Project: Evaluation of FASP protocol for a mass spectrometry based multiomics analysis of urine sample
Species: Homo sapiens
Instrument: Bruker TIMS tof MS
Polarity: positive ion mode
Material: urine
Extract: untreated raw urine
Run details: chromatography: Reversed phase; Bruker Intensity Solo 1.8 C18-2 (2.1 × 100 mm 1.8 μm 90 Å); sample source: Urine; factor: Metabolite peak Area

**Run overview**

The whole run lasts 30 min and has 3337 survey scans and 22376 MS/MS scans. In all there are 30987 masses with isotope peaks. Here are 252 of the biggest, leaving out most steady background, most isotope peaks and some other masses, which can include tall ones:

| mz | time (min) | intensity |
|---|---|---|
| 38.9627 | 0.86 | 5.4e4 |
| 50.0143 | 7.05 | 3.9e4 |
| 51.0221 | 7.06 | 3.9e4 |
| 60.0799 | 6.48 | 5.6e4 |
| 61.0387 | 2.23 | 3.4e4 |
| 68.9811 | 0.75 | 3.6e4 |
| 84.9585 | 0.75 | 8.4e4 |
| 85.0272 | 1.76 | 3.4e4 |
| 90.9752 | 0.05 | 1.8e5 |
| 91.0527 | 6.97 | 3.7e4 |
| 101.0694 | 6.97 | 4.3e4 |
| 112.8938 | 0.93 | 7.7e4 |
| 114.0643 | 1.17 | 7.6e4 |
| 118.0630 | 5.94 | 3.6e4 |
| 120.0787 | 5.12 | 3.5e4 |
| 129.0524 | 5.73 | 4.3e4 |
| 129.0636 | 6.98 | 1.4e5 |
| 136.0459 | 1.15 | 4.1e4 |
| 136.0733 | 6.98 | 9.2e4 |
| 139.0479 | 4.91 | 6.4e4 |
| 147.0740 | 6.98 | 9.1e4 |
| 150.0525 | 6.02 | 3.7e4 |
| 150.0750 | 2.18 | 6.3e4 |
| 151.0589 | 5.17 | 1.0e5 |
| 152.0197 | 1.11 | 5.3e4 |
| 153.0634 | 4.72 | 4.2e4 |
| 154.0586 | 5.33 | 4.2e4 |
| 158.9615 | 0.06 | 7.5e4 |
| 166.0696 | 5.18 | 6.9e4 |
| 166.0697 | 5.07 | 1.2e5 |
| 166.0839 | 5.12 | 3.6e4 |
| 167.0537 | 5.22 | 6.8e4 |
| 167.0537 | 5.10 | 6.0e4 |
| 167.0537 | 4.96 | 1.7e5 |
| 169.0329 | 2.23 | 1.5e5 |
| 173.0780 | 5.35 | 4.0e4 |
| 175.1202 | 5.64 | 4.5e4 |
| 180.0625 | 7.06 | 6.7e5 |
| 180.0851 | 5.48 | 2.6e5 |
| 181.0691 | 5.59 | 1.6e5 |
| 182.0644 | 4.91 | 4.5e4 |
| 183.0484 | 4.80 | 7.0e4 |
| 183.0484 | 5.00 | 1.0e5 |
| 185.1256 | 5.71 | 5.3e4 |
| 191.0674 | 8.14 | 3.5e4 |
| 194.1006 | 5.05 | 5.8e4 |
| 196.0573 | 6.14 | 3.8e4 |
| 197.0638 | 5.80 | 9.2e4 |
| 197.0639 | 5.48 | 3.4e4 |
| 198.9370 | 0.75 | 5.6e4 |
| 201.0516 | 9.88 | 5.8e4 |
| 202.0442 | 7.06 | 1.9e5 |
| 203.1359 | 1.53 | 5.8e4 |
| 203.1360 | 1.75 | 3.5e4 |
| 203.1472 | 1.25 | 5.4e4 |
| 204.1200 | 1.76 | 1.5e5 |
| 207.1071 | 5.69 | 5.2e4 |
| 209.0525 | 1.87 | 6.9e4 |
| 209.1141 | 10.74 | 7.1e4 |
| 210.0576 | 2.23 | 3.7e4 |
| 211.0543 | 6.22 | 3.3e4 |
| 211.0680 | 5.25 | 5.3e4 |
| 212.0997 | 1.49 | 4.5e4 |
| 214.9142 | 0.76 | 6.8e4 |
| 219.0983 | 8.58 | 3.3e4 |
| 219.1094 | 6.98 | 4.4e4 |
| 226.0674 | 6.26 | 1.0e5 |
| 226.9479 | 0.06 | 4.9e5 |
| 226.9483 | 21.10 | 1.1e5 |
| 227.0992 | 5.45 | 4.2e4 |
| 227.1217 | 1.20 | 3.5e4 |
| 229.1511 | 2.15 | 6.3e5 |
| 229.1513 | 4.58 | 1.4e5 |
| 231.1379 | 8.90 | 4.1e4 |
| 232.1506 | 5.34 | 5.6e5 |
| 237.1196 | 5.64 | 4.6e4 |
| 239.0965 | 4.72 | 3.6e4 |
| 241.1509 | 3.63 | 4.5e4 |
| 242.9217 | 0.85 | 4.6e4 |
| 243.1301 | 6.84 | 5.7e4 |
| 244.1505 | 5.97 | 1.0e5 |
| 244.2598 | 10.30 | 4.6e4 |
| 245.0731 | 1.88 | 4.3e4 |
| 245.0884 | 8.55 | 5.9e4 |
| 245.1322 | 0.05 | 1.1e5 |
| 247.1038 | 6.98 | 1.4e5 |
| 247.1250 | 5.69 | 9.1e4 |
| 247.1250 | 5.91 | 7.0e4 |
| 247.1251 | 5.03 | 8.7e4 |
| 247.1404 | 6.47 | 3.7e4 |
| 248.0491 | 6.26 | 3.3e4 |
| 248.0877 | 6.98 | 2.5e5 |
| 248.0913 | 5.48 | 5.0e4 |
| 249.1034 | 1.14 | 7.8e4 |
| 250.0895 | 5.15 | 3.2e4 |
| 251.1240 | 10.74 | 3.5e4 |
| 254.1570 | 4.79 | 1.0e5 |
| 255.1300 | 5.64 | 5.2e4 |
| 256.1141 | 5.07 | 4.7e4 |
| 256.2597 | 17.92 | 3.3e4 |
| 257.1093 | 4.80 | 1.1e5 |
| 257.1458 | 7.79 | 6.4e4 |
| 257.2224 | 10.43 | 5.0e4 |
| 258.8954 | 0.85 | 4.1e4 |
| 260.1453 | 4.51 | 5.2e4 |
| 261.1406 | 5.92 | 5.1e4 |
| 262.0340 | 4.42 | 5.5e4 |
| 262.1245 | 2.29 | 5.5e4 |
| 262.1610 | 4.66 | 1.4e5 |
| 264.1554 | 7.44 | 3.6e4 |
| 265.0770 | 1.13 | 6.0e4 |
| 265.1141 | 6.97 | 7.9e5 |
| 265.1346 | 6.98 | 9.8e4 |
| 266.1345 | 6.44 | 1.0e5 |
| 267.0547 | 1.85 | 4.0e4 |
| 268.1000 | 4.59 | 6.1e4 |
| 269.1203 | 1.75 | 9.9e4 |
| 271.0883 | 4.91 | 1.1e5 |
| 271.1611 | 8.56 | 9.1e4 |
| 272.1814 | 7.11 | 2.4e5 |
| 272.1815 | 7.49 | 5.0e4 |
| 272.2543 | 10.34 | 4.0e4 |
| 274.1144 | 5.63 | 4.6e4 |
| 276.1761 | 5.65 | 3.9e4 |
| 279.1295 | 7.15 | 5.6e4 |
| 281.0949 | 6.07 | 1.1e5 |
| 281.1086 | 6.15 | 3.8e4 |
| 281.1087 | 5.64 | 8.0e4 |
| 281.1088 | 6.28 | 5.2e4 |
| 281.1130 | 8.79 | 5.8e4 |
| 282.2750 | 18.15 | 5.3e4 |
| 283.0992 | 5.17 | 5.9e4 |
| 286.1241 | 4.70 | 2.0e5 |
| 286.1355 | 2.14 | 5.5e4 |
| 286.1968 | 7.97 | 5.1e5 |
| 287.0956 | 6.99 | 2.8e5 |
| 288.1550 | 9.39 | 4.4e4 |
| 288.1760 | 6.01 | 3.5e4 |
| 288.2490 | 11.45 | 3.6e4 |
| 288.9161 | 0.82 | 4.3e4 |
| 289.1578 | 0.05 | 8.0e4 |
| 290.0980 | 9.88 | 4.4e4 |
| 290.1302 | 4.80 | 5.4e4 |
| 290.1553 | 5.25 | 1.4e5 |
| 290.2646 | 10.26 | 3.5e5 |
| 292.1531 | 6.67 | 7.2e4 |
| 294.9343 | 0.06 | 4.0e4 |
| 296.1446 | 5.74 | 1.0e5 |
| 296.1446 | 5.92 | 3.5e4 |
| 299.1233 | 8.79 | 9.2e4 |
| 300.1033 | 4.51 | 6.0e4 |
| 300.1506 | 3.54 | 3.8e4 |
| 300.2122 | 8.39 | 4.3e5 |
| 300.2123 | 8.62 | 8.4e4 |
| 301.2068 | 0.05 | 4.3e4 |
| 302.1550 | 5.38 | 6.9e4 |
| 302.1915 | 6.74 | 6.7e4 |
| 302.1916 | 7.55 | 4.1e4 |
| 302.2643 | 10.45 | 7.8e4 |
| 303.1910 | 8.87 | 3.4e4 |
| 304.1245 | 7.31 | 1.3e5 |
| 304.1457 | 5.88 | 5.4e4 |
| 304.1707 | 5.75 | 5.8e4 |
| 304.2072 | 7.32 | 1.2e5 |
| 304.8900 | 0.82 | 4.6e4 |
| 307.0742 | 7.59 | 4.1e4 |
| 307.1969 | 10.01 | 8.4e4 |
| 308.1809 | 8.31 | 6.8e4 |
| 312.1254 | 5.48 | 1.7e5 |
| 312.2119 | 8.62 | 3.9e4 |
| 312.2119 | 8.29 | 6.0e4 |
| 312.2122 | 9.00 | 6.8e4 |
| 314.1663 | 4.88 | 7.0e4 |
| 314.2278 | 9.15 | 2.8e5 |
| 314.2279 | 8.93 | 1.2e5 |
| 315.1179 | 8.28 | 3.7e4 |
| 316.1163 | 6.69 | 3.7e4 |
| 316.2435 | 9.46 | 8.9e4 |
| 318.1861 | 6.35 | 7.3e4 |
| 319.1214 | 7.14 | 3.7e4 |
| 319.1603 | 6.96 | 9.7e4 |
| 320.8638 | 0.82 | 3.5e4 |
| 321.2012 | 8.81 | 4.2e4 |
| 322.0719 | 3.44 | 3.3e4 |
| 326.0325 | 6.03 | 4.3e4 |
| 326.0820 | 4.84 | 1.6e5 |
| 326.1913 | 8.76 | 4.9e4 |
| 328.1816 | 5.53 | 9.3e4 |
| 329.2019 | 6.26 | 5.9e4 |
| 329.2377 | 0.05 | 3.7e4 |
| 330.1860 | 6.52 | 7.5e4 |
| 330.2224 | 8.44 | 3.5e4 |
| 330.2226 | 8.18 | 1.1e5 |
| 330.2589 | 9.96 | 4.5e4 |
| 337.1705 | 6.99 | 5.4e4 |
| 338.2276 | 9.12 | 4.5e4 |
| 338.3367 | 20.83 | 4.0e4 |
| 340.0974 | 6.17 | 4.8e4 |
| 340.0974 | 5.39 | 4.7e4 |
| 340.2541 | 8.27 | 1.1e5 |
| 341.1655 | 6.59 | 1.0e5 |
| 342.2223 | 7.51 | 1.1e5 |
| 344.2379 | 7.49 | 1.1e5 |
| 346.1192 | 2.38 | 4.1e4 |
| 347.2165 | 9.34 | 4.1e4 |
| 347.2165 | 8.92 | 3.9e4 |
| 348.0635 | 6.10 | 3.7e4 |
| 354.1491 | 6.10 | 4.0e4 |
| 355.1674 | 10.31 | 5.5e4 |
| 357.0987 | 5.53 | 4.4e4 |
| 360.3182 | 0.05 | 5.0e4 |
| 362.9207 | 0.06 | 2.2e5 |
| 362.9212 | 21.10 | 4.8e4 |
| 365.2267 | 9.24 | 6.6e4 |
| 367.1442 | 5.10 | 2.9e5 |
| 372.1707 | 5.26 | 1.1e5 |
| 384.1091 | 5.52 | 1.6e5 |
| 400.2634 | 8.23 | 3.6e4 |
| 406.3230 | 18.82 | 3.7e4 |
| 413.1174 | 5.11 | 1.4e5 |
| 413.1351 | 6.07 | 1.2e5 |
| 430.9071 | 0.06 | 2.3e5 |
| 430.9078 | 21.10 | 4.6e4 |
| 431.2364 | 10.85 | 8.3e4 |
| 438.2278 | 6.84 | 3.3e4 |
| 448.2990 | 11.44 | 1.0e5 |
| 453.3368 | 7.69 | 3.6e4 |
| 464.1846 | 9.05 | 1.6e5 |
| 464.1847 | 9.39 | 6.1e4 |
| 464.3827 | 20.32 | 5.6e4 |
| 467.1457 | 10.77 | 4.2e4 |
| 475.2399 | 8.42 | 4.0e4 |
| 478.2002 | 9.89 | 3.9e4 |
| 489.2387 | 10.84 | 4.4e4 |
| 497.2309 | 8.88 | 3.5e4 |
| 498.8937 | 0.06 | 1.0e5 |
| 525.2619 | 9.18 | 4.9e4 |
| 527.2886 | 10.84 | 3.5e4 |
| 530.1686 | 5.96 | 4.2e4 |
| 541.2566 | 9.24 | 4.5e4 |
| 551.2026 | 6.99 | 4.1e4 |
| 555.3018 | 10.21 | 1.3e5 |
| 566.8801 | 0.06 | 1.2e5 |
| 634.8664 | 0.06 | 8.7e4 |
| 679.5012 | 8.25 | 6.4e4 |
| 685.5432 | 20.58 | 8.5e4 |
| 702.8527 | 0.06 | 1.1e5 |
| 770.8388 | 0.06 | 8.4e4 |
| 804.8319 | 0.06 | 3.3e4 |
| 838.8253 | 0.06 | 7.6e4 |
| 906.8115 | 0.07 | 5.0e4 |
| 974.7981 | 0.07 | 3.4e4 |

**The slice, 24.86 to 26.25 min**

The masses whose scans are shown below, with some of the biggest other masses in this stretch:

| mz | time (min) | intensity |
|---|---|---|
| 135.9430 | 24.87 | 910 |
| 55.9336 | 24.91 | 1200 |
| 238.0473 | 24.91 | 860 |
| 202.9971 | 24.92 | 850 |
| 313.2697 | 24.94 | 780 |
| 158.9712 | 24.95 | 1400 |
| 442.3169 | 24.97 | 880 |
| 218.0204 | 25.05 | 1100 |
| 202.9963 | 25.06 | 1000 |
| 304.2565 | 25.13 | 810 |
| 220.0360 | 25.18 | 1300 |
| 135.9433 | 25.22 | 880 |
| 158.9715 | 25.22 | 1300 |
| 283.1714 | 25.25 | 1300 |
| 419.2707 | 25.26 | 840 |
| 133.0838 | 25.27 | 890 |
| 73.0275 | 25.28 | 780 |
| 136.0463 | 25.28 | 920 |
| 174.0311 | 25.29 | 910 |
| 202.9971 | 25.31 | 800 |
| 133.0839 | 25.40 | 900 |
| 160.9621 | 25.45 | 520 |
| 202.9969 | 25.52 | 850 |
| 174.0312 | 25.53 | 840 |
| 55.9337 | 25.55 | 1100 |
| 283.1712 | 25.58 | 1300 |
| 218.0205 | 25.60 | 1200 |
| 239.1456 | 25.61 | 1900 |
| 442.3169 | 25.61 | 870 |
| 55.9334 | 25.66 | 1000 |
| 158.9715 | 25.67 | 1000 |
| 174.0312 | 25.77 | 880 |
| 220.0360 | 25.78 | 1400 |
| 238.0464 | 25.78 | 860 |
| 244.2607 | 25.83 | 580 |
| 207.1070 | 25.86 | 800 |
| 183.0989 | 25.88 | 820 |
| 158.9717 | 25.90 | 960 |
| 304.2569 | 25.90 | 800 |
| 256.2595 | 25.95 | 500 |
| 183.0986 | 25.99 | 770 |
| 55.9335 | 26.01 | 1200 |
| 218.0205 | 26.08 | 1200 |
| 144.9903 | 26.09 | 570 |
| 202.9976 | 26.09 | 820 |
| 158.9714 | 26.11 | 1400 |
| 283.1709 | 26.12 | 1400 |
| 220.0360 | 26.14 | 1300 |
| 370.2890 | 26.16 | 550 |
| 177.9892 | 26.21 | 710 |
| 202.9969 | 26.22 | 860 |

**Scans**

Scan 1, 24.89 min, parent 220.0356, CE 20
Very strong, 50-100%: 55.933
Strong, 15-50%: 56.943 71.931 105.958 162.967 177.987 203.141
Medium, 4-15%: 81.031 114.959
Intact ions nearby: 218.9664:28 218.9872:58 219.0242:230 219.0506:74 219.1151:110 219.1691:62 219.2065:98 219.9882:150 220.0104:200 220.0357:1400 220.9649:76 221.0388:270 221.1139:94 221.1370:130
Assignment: Likely inorganic or metal-containing ion.

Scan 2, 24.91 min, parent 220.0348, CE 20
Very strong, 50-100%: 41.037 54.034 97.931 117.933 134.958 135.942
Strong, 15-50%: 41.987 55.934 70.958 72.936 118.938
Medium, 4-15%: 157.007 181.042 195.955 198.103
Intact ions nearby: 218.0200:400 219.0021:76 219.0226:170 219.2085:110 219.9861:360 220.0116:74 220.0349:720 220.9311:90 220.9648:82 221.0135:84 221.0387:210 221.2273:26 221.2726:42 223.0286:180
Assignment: Likely inorganic or metal-containing ion.

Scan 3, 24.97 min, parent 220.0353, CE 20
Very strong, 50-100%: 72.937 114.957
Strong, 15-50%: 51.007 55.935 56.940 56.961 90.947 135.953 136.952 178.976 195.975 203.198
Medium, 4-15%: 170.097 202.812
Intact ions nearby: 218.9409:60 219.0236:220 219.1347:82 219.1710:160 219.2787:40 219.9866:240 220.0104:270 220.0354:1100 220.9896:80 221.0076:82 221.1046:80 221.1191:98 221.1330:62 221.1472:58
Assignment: Likely inorganic or metal-containing ion.

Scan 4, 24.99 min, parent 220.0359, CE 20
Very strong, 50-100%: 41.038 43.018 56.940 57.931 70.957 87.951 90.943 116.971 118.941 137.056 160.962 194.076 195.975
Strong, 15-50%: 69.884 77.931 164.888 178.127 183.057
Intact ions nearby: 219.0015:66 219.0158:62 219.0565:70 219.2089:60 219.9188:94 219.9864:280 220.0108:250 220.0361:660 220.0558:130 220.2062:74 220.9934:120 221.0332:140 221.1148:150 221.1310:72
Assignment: Likely inorganic or metal-containing ion. The spectrum may be mixed.

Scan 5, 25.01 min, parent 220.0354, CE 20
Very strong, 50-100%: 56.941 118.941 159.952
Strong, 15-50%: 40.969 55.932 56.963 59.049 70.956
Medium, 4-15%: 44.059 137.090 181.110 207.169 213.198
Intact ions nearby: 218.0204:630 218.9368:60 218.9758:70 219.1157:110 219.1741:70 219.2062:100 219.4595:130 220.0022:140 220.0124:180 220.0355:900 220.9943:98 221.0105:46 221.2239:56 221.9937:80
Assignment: Likely inorganic or metal-containing ion.

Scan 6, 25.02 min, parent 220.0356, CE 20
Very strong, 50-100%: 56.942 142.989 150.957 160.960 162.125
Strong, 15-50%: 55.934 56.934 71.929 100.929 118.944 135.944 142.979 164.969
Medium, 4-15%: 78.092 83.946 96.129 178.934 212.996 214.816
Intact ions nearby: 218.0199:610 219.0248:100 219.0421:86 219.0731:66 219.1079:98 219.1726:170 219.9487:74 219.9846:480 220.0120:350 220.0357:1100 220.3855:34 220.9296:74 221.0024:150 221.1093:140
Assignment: Likely inorganic or metal-containing ion.

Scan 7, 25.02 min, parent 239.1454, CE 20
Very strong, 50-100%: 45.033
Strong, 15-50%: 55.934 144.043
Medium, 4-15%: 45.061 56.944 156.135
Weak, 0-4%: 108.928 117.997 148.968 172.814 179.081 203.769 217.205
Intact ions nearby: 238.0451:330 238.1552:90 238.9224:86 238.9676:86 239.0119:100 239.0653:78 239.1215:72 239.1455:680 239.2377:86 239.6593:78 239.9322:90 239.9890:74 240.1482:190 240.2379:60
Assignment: Likely formula C10H22O6 ([M+H]+, ion C10H23O6+). This scan alone may not settle the call.
Assigned peaks:
  45.033 = C2H5O+ loss of C8H18O5
Chance of each structure for C10H22O6 [M+H]+:
  0.27 pentaethylene glycol, OCCOCCOCCOCCOCCO
  0.73 something else

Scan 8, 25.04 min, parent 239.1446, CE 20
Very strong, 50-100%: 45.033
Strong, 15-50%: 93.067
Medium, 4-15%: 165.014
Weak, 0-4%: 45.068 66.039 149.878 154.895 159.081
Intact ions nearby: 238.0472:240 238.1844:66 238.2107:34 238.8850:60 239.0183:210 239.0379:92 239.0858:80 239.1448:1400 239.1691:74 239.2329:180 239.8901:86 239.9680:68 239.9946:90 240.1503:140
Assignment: Likely formula C10H22O6 ([M+H]+, ion C10H23O6+). This scan alone may not settle the call.
Assigned peaks:
  45.033 = C2H5O+ loss of C8H18O5
Chance of each structure for C10H22O6 [M+H]+:
  0.27 pentaethylene glycol, OCCOCCOCCOCCOCCO
  0.73 something else

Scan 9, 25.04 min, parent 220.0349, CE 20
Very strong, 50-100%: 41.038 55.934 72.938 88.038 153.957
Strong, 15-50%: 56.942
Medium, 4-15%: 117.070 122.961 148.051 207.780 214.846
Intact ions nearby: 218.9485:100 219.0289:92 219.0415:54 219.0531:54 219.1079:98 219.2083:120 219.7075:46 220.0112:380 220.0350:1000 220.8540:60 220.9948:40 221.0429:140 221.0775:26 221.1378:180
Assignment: Likely inorganic or metal-containing ion.

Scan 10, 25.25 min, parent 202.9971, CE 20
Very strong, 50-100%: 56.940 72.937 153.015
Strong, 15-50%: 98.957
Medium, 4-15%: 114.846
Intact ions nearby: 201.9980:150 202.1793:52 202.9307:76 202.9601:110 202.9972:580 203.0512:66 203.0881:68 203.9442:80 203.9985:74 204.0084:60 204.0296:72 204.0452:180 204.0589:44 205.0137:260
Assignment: Likely inorganic or metal-containing ion.

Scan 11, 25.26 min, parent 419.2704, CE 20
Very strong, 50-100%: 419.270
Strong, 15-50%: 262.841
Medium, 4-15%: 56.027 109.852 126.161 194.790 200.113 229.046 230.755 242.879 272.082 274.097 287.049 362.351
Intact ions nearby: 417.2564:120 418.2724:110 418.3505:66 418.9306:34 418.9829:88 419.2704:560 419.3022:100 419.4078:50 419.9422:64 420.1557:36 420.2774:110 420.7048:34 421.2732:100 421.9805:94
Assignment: Best ion formula, uncertain: C23H40NaO5+. This ion alone may not settle the call.

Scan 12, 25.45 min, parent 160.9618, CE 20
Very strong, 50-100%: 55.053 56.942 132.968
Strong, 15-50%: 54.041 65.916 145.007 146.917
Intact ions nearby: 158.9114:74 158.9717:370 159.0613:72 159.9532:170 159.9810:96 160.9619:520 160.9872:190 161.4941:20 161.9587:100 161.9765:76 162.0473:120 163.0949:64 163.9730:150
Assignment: Likely inorganic or metal-containing ion.

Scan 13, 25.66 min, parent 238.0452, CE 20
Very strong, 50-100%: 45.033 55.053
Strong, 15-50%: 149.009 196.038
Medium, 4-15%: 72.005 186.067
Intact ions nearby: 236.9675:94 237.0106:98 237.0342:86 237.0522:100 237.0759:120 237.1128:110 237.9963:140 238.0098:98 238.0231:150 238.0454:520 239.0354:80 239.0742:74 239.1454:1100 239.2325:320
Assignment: Formula candidates: C12H7F3NO+ 0.64; C12H9NNaO3+ 0.13. Top candidate: [M+H]+ of C12H6F3NO. If C12H7F3NO+: fragment formulas: 196.038 C10H5F3N+, 45.033 C2H5O+.

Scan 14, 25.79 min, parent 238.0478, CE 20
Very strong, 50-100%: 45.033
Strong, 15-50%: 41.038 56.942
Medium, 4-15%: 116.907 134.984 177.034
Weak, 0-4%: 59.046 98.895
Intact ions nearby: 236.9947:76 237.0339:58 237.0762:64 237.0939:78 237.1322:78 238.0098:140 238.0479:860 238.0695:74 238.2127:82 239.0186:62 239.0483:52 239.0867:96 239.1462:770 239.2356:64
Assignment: By mass alone: 45.033 C2H5O+, 41.038 C3H5+. Formula candidates: C14H8NO3+ 0.58. Top candidate: [M+H]+ of C14H7NO3.

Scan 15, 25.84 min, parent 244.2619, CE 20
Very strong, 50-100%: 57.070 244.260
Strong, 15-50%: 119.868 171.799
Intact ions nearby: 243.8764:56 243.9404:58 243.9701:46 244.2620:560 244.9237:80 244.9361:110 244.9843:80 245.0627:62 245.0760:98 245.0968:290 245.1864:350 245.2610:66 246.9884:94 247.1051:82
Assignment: Ion formula C15H34NO+; adduct and structure open.
Assigned peaks:
  57.070 = C4H9+ loss of C11H25NO
  244.260 = C15H34NO+ precursor

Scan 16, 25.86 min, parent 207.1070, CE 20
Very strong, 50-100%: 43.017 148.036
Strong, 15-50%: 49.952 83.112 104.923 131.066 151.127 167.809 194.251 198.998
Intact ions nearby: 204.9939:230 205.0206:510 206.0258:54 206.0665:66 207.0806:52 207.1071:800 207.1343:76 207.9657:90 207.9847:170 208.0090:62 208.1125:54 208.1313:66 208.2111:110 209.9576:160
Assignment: Losses from the precursor: C3H9N to 148.036. By mass alone: 43.017 C2H3O+.

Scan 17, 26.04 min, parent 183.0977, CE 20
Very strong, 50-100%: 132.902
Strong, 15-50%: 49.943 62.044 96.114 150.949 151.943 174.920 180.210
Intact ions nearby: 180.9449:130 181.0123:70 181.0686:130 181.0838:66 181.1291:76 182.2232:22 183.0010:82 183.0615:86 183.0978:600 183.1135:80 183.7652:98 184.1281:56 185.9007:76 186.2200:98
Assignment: Best ion formula, uncertain: C6H11N6O+. Much of the strong signal is not assigned to this ion.

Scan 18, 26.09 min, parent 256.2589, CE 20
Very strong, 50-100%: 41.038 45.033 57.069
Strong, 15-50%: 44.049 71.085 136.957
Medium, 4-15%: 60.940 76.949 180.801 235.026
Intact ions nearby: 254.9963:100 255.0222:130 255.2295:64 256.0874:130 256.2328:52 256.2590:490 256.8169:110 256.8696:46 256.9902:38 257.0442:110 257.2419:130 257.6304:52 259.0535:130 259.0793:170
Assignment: By mass alone: 45.033 C2H5O+, 44.049 C2H6N+, 41.038 C3H5+. Formula candidates: C16H34NO+ 0.26.

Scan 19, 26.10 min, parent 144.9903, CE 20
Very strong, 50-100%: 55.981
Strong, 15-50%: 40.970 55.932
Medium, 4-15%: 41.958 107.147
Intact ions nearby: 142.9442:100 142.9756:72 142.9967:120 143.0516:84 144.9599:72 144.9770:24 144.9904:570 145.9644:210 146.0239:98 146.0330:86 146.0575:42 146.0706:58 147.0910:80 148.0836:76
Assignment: Likely inorganic or metal-containing ion.

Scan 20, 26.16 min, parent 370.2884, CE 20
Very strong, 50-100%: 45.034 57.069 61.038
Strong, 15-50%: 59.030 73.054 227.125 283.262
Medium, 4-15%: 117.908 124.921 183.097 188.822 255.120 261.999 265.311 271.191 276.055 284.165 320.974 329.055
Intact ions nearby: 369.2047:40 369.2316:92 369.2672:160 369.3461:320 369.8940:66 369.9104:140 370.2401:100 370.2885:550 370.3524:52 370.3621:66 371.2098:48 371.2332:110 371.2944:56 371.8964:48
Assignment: Best ion formula, uncertain: C21H40NO4+. This scan alone may not settle the call.
Assigned peaks:
  45.034 = C2H5O+
  57.069 = C4H9+
  227.125 = C12H19O4+ loss of C9H21N
  271.191 = C15H27O4+ loss of C6H13N
  283.262 = C18H35O2+ loss of C3H5NO2

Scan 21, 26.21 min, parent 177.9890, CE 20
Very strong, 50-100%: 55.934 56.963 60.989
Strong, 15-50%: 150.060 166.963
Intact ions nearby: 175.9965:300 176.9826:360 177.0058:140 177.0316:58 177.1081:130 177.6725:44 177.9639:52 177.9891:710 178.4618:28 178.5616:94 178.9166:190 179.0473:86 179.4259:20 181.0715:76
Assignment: Likely inorganic or metal-containing ion.

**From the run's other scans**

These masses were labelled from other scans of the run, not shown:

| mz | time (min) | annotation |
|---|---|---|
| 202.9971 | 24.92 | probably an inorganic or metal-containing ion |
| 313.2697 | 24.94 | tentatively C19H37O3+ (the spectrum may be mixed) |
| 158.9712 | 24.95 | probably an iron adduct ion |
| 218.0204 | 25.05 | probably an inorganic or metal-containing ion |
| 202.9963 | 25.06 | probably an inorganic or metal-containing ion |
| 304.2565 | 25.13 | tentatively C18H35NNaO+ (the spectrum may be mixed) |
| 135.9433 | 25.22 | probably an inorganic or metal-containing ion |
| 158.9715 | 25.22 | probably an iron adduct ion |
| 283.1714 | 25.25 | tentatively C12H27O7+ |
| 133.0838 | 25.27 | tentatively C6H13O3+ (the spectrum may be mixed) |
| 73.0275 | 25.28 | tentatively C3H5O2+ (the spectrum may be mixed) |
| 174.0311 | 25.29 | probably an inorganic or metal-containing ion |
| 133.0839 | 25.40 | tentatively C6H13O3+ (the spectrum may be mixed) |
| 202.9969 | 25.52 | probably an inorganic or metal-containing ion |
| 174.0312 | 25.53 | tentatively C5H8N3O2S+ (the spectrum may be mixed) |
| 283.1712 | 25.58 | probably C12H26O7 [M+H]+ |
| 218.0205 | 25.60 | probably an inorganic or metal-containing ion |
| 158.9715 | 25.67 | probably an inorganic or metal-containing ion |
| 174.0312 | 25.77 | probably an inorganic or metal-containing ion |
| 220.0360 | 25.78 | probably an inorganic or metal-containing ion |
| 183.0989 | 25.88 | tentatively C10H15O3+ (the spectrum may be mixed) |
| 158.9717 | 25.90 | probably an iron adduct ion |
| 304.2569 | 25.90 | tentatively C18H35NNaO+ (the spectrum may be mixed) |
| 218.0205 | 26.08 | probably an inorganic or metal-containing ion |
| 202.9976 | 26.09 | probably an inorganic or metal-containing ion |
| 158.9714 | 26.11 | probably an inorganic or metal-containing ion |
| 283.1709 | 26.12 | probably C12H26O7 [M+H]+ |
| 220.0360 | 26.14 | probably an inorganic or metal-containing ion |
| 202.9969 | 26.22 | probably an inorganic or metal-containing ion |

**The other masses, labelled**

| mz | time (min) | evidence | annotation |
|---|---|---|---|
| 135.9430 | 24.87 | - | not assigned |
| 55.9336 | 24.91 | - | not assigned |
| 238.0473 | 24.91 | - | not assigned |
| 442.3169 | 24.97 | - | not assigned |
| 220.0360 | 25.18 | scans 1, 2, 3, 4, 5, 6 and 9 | probably an inorganic or metal-containing ion |
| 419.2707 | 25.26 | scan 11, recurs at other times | tentatively C23H40NaO5+ (perhaps background, or a peak's tail) |
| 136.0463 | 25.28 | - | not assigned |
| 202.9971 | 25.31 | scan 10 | probably an inorganic or metal-containing ion |
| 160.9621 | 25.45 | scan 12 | probably an inorganic or metal-containing ion |
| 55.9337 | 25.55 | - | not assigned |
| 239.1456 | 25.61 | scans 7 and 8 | probably C10H22O6 [M+H]+ |
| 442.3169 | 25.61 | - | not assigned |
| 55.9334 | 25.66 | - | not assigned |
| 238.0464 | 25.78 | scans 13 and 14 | not assigned |
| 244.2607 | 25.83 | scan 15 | C15H34NO+ |
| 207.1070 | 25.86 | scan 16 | not assigned |
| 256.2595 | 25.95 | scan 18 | not assigned |
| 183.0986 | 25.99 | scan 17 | tentatively C6H11N6O+ (the spectrum may be mixed) |
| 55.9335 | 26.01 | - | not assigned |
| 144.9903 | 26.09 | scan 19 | probably an inorganic or metal-containing ion |
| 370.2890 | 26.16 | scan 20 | tentatively C21H40NO4+ |
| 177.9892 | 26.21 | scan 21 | probably an inorganic or metal-containing ion |